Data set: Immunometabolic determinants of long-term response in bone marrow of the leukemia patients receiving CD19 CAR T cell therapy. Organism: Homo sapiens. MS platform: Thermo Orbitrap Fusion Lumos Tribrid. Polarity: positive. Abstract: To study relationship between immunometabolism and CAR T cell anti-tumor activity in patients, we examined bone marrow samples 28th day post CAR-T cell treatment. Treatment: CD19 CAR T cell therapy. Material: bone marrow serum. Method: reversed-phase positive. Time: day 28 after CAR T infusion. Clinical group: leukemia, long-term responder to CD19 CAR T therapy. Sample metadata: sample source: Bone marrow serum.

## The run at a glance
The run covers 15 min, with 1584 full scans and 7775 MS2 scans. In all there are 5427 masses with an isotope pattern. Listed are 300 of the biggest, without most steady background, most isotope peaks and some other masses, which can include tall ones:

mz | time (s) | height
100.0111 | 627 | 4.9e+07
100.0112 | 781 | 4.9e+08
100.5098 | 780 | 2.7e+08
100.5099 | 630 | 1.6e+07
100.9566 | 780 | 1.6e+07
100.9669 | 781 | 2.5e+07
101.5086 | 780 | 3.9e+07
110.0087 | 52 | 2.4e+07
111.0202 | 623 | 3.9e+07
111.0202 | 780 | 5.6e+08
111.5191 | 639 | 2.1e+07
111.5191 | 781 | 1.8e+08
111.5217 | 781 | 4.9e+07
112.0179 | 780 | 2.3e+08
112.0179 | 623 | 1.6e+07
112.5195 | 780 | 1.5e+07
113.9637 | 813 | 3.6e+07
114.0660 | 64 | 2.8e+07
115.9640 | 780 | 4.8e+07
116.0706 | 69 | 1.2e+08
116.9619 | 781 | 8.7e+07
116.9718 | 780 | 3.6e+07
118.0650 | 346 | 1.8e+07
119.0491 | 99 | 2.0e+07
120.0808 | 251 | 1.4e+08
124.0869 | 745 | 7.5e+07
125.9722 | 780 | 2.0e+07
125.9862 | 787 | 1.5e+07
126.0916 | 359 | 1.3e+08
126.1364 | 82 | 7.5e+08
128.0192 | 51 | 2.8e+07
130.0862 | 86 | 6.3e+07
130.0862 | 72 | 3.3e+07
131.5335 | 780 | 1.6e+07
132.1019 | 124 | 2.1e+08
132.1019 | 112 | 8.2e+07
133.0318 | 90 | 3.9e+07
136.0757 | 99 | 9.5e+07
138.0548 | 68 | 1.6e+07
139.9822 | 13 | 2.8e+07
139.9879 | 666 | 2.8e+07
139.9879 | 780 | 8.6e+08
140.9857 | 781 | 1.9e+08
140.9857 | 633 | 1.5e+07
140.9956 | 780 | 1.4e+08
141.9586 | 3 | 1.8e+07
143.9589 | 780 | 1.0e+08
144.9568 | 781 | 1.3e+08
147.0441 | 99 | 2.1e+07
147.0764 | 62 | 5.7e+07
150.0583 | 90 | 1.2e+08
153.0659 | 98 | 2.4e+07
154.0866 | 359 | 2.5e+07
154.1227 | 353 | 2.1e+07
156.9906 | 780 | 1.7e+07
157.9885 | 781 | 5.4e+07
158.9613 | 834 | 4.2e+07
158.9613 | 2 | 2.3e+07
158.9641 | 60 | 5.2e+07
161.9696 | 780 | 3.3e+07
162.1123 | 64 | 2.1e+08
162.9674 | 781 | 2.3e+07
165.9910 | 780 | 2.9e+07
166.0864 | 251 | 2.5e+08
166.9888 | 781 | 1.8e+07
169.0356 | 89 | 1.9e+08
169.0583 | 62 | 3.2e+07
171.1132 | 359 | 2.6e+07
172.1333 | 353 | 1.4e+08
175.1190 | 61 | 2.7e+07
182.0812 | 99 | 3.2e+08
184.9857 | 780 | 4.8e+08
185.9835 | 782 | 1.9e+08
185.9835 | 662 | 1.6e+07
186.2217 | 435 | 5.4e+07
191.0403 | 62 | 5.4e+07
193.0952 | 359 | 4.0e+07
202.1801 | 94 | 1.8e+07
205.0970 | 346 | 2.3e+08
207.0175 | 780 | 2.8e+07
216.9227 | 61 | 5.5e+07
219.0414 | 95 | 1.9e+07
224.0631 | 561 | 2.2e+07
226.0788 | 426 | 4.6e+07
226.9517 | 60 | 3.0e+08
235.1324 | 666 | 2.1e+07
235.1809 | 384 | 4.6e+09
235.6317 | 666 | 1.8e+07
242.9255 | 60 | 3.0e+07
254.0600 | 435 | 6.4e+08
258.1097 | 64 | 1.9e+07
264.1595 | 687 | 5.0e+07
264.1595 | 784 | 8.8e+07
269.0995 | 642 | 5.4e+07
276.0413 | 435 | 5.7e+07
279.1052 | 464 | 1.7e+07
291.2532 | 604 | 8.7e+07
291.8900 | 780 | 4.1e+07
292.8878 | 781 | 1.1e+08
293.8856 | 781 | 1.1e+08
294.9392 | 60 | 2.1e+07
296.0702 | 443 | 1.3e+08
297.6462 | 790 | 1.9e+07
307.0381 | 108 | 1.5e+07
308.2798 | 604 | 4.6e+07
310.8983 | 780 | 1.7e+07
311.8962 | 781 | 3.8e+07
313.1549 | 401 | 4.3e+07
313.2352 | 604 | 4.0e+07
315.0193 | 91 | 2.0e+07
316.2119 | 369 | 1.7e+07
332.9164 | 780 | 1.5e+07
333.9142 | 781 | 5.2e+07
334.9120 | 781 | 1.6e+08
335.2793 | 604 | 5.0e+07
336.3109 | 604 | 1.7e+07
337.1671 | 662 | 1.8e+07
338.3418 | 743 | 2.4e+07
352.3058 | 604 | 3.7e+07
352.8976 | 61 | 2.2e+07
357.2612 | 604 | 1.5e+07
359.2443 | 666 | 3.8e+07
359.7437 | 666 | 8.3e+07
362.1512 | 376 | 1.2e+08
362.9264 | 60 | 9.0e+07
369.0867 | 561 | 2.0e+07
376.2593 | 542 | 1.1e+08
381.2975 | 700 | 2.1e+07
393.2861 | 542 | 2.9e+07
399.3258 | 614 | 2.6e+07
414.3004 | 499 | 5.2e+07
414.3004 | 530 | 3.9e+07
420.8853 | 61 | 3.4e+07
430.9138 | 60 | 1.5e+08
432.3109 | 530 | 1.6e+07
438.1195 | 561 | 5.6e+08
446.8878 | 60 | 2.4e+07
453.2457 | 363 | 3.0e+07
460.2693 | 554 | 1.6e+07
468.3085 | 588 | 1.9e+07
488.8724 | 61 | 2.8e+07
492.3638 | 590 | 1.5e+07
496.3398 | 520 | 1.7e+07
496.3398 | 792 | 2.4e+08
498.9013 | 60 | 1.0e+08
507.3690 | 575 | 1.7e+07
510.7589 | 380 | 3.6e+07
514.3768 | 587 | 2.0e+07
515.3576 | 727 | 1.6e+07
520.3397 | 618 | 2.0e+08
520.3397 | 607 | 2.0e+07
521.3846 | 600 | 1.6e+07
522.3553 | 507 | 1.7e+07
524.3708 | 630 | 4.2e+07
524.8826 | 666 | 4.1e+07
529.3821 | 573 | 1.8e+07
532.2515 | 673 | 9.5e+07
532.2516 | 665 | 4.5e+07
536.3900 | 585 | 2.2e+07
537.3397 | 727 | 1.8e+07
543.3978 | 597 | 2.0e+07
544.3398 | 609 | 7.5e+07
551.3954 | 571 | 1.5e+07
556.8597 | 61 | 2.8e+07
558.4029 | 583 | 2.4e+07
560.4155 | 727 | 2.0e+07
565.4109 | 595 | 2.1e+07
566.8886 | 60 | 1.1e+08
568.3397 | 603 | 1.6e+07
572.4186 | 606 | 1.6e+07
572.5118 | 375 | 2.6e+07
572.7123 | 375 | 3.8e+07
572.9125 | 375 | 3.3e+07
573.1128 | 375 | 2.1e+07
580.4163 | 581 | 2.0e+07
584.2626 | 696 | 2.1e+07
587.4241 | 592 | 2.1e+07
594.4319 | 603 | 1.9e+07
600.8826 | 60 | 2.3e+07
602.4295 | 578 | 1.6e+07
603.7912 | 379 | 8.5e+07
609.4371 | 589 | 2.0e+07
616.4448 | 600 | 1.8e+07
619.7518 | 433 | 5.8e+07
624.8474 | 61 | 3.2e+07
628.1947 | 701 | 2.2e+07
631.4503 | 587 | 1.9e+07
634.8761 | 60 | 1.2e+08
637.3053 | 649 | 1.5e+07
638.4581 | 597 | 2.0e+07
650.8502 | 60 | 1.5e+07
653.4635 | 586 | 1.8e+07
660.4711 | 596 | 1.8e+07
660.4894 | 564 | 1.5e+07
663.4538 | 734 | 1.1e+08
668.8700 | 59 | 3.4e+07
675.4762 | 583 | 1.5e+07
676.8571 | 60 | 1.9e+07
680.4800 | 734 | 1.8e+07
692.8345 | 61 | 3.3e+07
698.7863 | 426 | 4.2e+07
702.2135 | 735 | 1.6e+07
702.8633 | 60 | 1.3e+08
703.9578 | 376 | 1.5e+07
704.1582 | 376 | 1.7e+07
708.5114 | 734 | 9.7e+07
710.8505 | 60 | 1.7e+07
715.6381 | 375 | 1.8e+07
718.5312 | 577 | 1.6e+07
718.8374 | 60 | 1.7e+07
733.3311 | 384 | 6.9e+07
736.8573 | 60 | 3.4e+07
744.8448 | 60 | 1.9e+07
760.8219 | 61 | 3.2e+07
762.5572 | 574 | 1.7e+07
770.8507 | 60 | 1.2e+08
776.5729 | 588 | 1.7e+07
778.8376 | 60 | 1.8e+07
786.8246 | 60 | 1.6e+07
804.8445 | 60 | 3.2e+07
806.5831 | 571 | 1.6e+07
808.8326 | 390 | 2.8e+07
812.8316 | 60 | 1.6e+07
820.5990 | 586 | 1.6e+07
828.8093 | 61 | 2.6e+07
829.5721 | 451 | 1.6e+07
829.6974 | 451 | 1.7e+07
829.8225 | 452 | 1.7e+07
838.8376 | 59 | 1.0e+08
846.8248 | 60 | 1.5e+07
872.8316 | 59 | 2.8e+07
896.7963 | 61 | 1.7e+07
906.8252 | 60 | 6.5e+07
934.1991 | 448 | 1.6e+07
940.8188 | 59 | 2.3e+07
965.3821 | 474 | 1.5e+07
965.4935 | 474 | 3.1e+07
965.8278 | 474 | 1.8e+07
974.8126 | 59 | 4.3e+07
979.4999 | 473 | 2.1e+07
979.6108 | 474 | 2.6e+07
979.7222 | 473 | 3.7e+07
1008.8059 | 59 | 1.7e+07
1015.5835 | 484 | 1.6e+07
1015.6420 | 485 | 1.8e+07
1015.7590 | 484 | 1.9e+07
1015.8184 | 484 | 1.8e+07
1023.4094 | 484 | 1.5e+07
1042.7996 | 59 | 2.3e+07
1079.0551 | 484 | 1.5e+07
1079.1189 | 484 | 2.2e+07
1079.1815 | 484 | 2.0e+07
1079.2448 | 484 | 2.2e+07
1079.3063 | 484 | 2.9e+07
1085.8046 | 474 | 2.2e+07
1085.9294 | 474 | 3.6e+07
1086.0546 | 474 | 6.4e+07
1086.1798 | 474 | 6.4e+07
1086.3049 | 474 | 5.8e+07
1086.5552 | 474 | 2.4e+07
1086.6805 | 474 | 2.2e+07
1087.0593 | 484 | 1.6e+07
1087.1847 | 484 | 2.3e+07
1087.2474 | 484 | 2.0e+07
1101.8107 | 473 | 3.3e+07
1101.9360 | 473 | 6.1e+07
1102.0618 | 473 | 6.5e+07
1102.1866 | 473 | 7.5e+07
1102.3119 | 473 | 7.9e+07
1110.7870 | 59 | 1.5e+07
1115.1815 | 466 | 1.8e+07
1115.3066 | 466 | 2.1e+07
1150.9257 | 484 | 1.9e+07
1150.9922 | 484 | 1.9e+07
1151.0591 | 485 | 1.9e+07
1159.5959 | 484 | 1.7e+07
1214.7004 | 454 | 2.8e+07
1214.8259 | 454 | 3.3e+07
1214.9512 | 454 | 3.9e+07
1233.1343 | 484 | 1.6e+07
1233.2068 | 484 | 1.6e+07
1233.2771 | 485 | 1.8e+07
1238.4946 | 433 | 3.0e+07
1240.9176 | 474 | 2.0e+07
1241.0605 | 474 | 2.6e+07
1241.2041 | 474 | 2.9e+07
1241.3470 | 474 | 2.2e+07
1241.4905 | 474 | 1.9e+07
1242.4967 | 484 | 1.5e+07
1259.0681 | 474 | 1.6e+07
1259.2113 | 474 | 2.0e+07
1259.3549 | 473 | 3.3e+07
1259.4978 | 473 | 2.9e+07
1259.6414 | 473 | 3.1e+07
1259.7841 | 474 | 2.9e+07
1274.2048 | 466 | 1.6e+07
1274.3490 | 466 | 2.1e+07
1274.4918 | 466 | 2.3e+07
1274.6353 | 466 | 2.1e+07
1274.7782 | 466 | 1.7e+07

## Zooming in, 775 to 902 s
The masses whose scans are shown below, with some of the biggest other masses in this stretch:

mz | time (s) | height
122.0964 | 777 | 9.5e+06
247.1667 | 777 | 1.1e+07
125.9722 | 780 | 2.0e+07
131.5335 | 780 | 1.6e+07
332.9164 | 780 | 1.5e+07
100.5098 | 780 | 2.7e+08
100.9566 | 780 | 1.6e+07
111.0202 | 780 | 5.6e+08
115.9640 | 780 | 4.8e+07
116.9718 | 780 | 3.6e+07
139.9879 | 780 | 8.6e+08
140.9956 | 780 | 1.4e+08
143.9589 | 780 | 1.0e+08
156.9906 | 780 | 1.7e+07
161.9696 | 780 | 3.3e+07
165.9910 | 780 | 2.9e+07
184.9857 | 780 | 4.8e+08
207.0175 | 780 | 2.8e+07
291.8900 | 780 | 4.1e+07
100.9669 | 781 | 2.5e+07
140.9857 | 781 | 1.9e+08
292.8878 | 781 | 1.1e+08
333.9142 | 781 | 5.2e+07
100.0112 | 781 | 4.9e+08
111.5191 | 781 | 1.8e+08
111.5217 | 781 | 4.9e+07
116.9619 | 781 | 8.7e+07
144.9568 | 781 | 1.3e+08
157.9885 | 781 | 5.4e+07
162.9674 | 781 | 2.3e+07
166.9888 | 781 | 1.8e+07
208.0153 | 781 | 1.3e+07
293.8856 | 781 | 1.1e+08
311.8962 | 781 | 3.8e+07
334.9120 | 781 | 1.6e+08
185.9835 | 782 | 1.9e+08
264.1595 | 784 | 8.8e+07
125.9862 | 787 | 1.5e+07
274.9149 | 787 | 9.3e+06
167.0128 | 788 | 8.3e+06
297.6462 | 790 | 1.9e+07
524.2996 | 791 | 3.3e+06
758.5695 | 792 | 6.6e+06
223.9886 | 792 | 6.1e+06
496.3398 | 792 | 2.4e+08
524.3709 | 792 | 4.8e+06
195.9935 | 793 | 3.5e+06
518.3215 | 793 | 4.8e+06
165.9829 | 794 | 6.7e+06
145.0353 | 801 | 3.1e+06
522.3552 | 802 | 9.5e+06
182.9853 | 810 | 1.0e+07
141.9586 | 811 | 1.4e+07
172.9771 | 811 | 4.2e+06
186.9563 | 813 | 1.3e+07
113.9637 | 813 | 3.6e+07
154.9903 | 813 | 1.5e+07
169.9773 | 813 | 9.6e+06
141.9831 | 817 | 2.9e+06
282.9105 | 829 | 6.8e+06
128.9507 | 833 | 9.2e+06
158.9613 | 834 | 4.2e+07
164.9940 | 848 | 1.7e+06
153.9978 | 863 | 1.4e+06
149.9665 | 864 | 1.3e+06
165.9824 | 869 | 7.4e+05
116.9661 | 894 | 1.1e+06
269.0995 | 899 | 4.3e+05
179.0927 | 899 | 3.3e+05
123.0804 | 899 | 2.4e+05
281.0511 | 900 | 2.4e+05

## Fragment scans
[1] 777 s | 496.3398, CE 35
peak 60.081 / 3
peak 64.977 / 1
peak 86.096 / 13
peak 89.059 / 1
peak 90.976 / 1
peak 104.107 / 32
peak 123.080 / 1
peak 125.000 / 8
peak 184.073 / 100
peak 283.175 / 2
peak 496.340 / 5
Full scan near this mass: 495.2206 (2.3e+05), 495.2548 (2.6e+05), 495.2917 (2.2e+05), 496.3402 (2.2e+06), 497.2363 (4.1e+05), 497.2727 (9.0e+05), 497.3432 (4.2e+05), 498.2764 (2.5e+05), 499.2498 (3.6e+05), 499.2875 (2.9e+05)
Fragments: 184.073 C5H15NO4P+, 104.107 C5H14NO+, 86.096 C5H12N+. Fragments are those of a lysophosphatidylcholine. Mass fits LPC 16:0, C24H50NO7P, as [M+H]+.

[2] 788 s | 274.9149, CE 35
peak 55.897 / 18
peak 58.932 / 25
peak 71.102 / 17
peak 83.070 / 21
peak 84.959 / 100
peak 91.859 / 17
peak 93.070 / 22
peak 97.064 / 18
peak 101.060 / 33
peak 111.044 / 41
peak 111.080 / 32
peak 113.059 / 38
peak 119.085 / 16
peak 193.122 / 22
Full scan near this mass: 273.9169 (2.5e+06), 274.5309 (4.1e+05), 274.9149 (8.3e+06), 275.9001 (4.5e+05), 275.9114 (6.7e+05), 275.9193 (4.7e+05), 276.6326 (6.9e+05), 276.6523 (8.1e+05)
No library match. No formula scored well.

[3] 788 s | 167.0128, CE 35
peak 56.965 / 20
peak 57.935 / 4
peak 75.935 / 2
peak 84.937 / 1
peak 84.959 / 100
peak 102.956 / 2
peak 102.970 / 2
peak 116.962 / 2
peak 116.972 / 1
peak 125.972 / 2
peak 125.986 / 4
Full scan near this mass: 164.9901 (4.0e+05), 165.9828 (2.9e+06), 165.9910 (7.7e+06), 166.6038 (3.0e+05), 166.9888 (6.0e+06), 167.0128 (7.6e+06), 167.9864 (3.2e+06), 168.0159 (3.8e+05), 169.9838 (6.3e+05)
Probably not a sample metabolite as such: calcium adduct ion, CaC5H7N2O2+.

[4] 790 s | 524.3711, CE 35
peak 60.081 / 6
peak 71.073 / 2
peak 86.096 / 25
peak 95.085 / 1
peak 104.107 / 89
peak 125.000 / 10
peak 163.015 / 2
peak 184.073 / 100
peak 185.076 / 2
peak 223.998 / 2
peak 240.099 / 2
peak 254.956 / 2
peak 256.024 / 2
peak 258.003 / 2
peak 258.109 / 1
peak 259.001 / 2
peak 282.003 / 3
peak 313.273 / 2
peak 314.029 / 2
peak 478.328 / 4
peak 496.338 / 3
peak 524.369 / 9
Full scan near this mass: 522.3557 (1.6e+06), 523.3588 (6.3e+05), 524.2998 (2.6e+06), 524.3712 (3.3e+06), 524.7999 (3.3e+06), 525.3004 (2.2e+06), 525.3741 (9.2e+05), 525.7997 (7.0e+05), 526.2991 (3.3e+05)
Assigned product ions: 184.073 C5H15NO4P+, 125.000 C2H6O4P+, 104.107 C5H14NO+, 86.096 C5H12N+, 60.081 C3H10N+. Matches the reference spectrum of LPC 18:0: C26H55NO7P, ion [M]+.

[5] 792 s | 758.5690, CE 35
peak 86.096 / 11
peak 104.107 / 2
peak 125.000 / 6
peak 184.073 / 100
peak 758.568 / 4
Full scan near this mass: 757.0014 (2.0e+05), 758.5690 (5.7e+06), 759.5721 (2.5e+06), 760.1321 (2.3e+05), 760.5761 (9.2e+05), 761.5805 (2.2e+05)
Peaks explained: 184.073 C5H15NO4P+, 86.096 C5H12N+. [M+H]+ of PC 34:2, C42H80NO8P.

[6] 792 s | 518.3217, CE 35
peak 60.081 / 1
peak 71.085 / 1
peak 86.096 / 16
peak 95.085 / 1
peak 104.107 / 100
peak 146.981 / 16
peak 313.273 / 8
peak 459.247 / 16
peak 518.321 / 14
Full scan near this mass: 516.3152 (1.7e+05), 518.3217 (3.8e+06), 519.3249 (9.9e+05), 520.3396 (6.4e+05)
This mass peaks at the same time as that of scan 1, and together they fit one molecule, C24H50NO7P, as [M+H]+ there and [M+Na]+ here. Neutral losses: C3H9N (trimethylamine) to 459.247. Characteristic ions: 104.107 choline. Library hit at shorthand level: LPC 16:0 | C24H50NO7P | [M+Na]+.

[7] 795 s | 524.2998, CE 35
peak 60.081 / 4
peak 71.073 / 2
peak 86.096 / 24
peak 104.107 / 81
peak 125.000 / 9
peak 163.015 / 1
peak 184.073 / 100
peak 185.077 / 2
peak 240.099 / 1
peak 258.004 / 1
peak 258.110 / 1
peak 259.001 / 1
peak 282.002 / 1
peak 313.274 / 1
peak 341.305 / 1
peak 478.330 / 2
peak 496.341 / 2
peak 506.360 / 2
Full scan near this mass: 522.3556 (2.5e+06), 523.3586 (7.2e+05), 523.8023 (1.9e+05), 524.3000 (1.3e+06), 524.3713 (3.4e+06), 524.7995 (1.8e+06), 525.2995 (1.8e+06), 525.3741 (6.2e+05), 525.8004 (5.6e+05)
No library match. No formula scored well. Small ions: 104.107 C5H14NO+, 86.096 C5H12N+. The spectrum may be mixed.

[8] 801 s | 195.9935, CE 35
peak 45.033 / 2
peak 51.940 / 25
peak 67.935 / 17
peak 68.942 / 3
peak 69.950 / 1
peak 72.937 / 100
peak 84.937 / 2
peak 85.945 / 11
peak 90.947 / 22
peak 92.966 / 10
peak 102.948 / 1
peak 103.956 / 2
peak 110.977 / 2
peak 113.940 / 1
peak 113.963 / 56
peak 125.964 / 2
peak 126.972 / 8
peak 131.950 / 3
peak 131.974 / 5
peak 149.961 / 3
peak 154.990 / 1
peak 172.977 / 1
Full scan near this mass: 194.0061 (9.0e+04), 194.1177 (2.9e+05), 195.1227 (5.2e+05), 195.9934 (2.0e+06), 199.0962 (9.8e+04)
Reads as inorganic or metal-containing ion.

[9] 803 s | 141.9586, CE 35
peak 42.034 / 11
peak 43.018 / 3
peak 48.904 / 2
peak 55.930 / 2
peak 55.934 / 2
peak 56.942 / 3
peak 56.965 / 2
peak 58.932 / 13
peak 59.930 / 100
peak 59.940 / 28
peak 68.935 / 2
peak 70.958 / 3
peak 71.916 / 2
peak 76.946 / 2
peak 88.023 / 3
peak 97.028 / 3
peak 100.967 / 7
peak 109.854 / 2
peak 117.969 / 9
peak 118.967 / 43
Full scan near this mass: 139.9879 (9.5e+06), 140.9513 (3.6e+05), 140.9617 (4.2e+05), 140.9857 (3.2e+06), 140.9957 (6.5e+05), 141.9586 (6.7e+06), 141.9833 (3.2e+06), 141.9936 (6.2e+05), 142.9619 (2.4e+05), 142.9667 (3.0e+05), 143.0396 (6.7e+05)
Reads as inorganic or metal-containing ion.

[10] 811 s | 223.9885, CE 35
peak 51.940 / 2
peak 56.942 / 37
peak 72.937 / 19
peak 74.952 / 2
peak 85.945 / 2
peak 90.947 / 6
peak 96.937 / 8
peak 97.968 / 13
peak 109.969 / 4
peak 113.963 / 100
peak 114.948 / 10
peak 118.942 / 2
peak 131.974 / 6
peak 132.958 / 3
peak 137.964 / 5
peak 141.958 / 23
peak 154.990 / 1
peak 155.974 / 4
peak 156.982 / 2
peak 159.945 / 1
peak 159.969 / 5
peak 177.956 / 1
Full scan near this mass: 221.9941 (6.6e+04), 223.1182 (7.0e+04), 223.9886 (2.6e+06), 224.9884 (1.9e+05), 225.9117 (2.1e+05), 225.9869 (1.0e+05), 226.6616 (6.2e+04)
Reads as inorganic or metal-containing ion.

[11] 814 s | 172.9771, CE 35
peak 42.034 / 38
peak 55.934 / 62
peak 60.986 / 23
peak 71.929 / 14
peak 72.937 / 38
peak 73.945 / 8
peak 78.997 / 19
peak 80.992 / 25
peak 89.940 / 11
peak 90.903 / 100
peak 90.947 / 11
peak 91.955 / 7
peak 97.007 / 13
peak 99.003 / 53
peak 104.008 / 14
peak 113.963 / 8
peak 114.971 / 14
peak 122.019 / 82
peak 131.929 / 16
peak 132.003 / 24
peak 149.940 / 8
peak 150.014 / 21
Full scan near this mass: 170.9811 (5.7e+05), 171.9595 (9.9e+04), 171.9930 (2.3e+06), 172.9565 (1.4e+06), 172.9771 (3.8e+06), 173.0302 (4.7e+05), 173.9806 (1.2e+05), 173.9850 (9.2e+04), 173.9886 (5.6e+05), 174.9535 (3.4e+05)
Reads as inorganic or metal-containing ion.

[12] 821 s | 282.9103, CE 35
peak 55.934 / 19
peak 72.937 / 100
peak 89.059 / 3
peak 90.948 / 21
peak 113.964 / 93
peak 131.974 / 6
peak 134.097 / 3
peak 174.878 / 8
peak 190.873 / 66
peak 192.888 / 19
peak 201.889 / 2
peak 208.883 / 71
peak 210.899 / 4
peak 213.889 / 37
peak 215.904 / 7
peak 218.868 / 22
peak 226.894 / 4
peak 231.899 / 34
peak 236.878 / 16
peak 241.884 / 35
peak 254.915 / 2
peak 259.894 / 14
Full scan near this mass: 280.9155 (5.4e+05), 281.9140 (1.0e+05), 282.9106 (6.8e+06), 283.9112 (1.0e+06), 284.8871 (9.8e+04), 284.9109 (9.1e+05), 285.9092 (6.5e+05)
Reads as inorganic or metal-containing ion.

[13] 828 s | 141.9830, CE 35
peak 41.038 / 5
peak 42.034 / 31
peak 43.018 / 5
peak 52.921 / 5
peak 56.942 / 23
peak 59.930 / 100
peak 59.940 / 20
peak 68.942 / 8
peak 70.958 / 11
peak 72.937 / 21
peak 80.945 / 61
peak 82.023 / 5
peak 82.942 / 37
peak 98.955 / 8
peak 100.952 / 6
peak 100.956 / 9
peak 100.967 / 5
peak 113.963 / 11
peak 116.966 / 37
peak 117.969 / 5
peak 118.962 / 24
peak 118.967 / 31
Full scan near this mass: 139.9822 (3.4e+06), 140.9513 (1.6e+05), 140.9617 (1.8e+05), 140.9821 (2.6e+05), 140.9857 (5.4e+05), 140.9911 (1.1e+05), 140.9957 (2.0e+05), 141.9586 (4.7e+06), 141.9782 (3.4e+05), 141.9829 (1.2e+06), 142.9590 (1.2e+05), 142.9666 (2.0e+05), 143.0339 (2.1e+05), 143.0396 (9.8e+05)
Reads as inorganic or metal-containing ion. The spectrum may be mixed.

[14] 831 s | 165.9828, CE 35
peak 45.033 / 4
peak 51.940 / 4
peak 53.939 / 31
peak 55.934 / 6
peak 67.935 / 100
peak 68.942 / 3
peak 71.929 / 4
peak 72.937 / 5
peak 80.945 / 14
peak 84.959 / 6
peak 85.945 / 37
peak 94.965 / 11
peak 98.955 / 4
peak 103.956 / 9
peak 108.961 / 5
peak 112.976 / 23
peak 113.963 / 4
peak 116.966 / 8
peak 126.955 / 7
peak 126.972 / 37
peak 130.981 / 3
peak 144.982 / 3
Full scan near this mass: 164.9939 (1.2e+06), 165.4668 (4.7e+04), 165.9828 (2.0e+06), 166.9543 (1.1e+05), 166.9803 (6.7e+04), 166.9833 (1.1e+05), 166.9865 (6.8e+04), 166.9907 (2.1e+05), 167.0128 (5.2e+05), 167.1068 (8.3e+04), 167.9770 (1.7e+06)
Reads as inorganic or metal-containing ion.

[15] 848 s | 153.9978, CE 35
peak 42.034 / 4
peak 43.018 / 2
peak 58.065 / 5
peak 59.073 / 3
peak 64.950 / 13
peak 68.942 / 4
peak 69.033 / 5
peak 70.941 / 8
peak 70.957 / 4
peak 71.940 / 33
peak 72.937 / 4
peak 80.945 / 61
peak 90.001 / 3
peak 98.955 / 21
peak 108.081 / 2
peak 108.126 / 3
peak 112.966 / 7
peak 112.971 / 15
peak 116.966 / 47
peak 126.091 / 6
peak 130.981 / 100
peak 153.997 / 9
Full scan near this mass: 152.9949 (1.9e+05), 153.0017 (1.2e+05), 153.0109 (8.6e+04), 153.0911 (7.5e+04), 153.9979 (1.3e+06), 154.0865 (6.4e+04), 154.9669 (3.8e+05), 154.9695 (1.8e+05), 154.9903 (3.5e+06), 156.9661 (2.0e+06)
Reads as inorganic or metal-containing ion.

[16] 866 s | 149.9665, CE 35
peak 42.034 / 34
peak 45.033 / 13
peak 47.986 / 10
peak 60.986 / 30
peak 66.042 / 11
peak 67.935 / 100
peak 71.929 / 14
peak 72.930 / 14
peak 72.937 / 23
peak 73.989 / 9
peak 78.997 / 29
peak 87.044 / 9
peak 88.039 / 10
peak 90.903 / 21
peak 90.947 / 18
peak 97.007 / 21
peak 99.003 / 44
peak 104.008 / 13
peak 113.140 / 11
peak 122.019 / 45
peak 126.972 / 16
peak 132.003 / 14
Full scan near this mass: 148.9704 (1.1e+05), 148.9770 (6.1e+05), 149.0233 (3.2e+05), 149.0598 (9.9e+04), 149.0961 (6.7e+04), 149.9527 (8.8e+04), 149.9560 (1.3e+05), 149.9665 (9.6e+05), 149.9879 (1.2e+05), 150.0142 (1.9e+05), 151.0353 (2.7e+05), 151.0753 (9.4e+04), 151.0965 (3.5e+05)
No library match. No formula scored well.

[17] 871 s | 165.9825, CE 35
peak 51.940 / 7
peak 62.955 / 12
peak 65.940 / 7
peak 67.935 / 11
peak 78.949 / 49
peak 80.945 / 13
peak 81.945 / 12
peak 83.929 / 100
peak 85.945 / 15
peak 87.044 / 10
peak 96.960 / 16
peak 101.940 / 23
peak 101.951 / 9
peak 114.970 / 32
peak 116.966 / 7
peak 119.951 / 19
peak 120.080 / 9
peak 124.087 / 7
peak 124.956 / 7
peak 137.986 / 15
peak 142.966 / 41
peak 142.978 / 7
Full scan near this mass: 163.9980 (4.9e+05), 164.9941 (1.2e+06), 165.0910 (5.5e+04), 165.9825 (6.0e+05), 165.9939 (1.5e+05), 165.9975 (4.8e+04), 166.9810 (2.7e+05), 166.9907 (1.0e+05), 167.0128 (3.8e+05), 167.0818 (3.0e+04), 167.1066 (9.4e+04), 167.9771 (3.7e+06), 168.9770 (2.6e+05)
Reads as inorganic or metal-containing ion.

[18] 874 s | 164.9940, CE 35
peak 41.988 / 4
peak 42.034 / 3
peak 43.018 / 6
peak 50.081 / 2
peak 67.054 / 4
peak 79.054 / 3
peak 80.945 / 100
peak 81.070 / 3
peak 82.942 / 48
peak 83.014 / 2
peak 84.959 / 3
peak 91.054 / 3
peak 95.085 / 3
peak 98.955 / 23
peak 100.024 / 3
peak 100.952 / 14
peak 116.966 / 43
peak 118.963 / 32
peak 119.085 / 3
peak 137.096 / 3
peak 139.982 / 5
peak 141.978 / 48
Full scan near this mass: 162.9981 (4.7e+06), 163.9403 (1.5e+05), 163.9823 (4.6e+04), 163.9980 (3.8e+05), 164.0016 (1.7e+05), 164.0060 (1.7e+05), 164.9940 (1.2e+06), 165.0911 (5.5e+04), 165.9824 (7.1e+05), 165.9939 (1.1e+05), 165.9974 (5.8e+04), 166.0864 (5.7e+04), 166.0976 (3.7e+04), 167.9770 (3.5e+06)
Reads as inorganic or metal-containing ion.

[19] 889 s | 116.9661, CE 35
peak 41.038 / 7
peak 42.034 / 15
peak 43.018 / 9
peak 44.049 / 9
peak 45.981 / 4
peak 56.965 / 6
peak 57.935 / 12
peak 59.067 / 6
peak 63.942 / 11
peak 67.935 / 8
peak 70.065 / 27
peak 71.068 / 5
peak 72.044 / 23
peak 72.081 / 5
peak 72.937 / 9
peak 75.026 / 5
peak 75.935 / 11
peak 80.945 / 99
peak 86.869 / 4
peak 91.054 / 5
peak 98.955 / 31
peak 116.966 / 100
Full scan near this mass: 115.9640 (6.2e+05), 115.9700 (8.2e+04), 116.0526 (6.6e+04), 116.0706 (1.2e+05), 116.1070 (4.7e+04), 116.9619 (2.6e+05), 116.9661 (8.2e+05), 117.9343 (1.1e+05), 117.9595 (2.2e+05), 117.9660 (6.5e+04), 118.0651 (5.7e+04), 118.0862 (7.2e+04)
Reads as inorganic or metal-containing ion.

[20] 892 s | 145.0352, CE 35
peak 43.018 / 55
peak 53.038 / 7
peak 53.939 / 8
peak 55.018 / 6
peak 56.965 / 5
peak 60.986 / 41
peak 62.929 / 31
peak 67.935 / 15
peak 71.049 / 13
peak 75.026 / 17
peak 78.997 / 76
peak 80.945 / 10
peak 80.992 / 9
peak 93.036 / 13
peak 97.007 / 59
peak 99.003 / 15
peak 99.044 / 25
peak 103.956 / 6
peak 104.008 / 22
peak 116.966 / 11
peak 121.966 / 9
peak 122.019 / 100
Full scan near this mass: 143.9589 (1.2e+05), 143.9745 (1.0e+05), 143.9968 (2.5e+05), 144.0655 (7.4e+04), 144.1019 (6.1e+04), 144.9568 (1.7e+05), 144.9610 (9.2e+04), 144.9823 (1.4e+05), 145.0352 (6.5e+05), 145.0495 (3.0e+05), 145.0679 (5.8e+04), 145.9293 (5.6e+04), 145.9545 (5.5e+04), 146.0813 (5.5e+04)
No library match. No formula scored well. Small ions: 99.044 C5H7O2+, 71.049 C4H7O+, 55.018 C3H3O+, 53.038 C4H5+, 43.018 C2H3O+. The spectrum may be mixed.

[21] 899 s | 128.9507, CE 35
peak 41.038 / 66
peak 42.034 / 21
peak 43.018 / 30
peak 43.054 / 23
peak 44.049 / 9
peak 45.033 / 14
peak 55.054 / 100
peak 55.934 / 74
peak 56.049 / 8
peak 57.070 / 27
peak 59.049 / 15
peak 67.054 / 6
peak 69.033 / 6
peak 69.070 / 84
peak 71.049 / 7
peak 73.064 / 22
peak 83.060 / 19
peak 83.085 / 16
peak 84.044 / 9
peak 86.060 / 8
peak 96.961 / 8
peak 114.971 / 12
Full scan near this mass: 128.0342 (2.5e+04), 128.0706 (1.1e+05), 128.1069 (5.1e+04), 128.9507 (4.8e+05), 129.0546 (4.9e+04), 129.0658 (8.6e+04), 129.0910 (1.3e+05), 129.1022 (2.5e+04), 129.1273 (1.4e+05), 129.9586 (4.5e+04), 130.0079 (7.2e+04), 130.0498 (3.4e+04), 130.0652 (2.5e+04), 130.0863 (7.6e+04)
Best ion formula, uncertain: C2H3Cl2O2+. The call may need more than this one scan. Some main peaks are unassigned, so the spectrum may be mixed.

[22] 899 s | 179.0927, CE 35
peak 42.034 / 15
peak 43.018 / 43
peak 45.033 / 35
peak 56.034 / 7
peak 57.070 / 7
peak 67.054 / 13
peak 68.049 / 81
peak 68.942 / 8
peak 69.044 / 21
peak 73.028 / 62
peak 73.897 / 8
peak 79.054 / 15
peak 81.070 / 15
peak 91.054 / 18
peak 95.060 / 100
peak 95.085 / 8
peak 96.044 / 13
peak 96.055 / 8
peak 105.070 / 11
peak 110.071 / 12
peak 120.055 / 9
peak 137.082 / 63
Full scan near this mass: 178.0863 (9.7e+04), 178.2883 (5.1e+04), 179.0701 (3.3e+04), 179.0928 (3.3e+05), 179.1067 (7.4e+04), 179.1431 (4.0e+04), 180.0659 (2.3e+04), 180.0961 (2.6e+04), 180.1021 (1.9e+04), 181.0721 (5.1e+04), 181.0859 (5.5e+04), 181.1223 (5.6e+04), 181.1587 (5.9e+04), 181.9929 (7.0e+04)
Assigned ions: 137.082 C6H9N4+, 95.060 C5H7N2+, 68.049 C4H6N+, 43.018 C2H3O+. Best ion formula, uncertain: C8H11N4O+.

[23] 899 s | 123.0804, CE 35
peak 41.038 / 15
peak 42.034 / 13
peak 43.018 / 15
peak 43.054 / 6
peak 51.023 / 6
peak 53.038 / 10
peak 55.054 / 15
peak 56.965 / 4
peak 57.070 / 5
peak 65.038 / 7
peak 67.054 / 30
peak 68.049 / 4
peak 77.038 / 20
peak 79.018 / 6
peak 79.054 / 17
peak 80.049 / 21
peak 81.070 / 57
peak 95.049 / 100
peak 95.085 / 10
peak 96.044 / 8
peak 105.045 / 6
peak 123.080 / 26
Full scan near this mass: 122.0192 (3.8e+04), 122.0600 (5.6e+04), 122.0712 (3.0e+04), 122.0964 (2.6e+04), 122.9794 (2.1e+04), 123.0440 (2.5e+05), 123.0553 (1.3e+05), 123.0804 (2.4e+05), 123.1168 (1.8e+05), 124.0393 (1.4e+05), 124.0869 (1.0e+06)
Fragment formulas: 95.049 C6H7O+, 81.070 C6H9+. Ion C8H11O+, likely [M+H]+ of C8H10O; structure open. The spectrum may be mixed.
Candidates for C8H10O [M+H]+, with the chance of each:
0.33 4-Ethylphenol, CCc1ccc(O)cc1
0.05 2-Ethylphenol, CCc1ccccc1O
0.05 3-Ethylphenol, CCc1cccc(O)c1
0.57 other

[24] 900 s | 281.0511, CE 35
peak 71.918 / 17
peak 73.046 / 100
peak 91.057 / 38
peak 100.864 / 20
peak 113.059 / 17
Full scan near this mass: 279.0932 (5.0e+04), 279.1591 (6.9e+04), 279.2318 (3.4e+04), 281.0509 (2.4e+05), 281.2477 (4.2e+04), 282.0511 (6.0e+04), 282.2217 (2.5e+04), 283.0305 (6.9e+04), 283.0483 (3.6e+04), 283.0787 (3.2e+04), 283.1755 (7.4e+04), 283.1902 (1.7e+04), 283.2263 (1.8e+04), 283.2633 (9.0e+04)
Reads as siloxane background ion. This scan alone may not settle the call.

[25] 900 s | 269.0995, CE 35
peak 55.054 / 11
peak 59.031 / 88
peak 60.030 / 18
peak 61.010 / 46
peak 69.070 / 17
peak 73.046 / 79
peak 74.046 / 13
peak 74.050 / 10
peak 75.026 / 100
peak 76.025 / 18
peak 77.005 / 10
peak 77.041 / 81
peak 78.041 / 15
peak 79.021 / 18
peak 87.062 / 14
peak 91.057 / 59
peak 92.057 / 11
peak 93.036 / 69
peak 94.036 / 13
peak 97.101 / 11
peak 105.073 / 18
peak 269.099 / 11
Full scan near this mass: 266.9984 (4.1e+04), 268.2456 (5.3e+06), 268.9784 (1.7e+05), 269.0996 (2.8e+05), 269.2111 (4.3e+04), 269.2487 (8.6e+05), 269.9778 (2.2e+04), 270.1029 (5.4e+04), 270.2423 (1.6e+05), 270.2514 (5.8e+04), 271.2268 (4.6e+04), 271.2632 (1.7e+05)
Composition C17H17OS+; not identified further. This scan alone may not settle the call. The spectrum may be mixed.

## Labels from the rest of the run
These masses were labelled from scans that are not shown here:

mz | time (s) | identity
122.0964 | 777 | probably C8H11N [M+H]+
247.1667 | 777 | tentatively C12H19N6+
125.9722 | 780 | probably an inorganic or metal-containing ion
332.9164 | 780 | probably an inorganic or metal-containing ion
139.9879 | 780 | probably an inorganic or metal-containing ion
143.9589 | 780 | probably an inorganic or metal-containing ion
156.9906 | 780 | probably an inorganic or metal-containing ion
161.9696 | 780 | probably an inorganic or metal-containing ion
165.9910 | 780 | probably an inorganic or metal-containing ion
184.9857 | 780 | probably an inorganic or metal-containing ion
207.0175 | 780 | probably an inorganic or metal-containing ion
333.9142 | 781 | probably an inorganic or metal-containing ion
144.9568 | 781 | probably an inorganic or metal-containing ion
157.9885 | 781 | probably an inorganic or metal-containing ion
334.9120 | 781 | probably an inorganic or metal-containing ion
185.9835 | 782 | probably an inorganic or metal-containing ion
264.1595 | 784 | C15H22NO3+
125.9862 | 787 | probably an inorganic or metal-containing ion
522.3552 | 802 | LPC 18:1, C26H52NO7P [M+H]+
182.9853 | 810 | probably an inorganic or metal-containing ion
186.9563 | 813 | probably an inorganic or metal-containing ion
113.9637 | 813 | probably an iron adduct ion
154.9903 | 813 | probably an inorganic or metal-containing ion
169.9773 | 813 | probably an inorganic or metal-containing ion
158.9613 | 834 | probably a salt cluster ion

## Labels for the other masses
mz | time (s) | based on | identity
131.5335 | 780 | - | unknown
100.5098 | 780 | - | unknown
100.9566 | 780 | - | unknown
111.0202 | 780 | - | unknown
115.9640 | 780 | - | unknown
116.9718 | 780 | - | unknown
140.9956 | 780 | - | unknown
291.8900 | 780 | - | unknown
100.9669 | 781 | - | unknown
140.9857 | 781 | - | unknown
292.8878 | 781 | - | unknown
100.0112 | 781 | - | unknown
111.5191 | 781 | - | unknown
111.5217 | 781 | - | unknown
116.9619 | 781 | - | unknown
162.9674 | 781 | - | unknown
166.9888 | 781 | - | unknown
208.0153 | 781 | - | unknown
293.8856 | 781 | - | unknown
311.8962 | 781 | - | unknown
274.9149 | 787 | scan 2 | unknown
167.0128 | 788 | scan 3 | probably a calcium adduct ion
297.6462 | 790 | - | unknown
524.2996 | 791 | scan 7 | unknown
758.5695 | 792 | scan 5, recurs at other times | PC 34:2, C42H80NO8P [M+H]+ (perhaps background, or a peak's tail)
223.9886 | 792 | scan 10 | probably an inorganic or metal-containing ion
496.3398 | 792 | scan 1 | LPC 16:0, C24H50NO7P [M+H]+
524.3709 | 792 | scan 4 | putatively LPC 18:0, C26H55NO7P [M]+
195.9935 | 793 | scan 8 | probably an inorganic or metal-containing ion
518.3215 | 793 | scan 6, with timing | probably [M+Na]+ of the molecule that gives 496.3398 (LPC 16:0)
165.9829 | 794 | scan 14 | probably an inorganic or metal-containing ion
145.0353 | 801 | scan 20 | unknown
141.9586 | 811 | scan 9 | probably an inorganic or metal-containing ion
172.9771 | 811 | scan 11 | probably an inorganic or metal-containing ion
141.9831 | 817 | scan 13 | probably an inorganic or metal-containing ion
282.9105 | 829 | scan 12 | probably an inorganic or metal-containing ion
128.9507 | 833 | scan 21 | tentatively C2H3Cl2O2+ (the spectrum may be mixed)
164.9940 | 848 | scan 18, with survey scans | probably an isotope peak of 162.9981
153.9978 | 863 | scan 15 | probably an inorganic or metal-containing ion
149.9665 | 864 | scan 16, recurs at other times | unknown (perhaps background, or a peak's tail)
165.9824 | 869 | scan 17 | probably an inorganic or metal-containing ion
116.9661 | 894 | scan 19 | probably an inorganic or metal-containing ion
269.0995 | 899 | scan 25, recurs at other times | probably C17H17OS+ (the spectrum may be mixed) (perhaps background, or a peak's tail)
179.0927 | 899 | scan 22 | tentatively C8H11N4O+
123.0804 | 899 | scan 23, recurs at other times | probably C8H10O [M+H]+ (the spectrum may be mixed) (perhaps background, or a peak's tail)
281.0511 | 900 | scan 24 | probably a siloxane background ion

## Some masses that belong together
- At 792 s, 2 masses probably come from one molecule, LPC 16:0 (C24H50NO7P): 496.3398 [M+H]+ and 518.3215 [M+Na]+.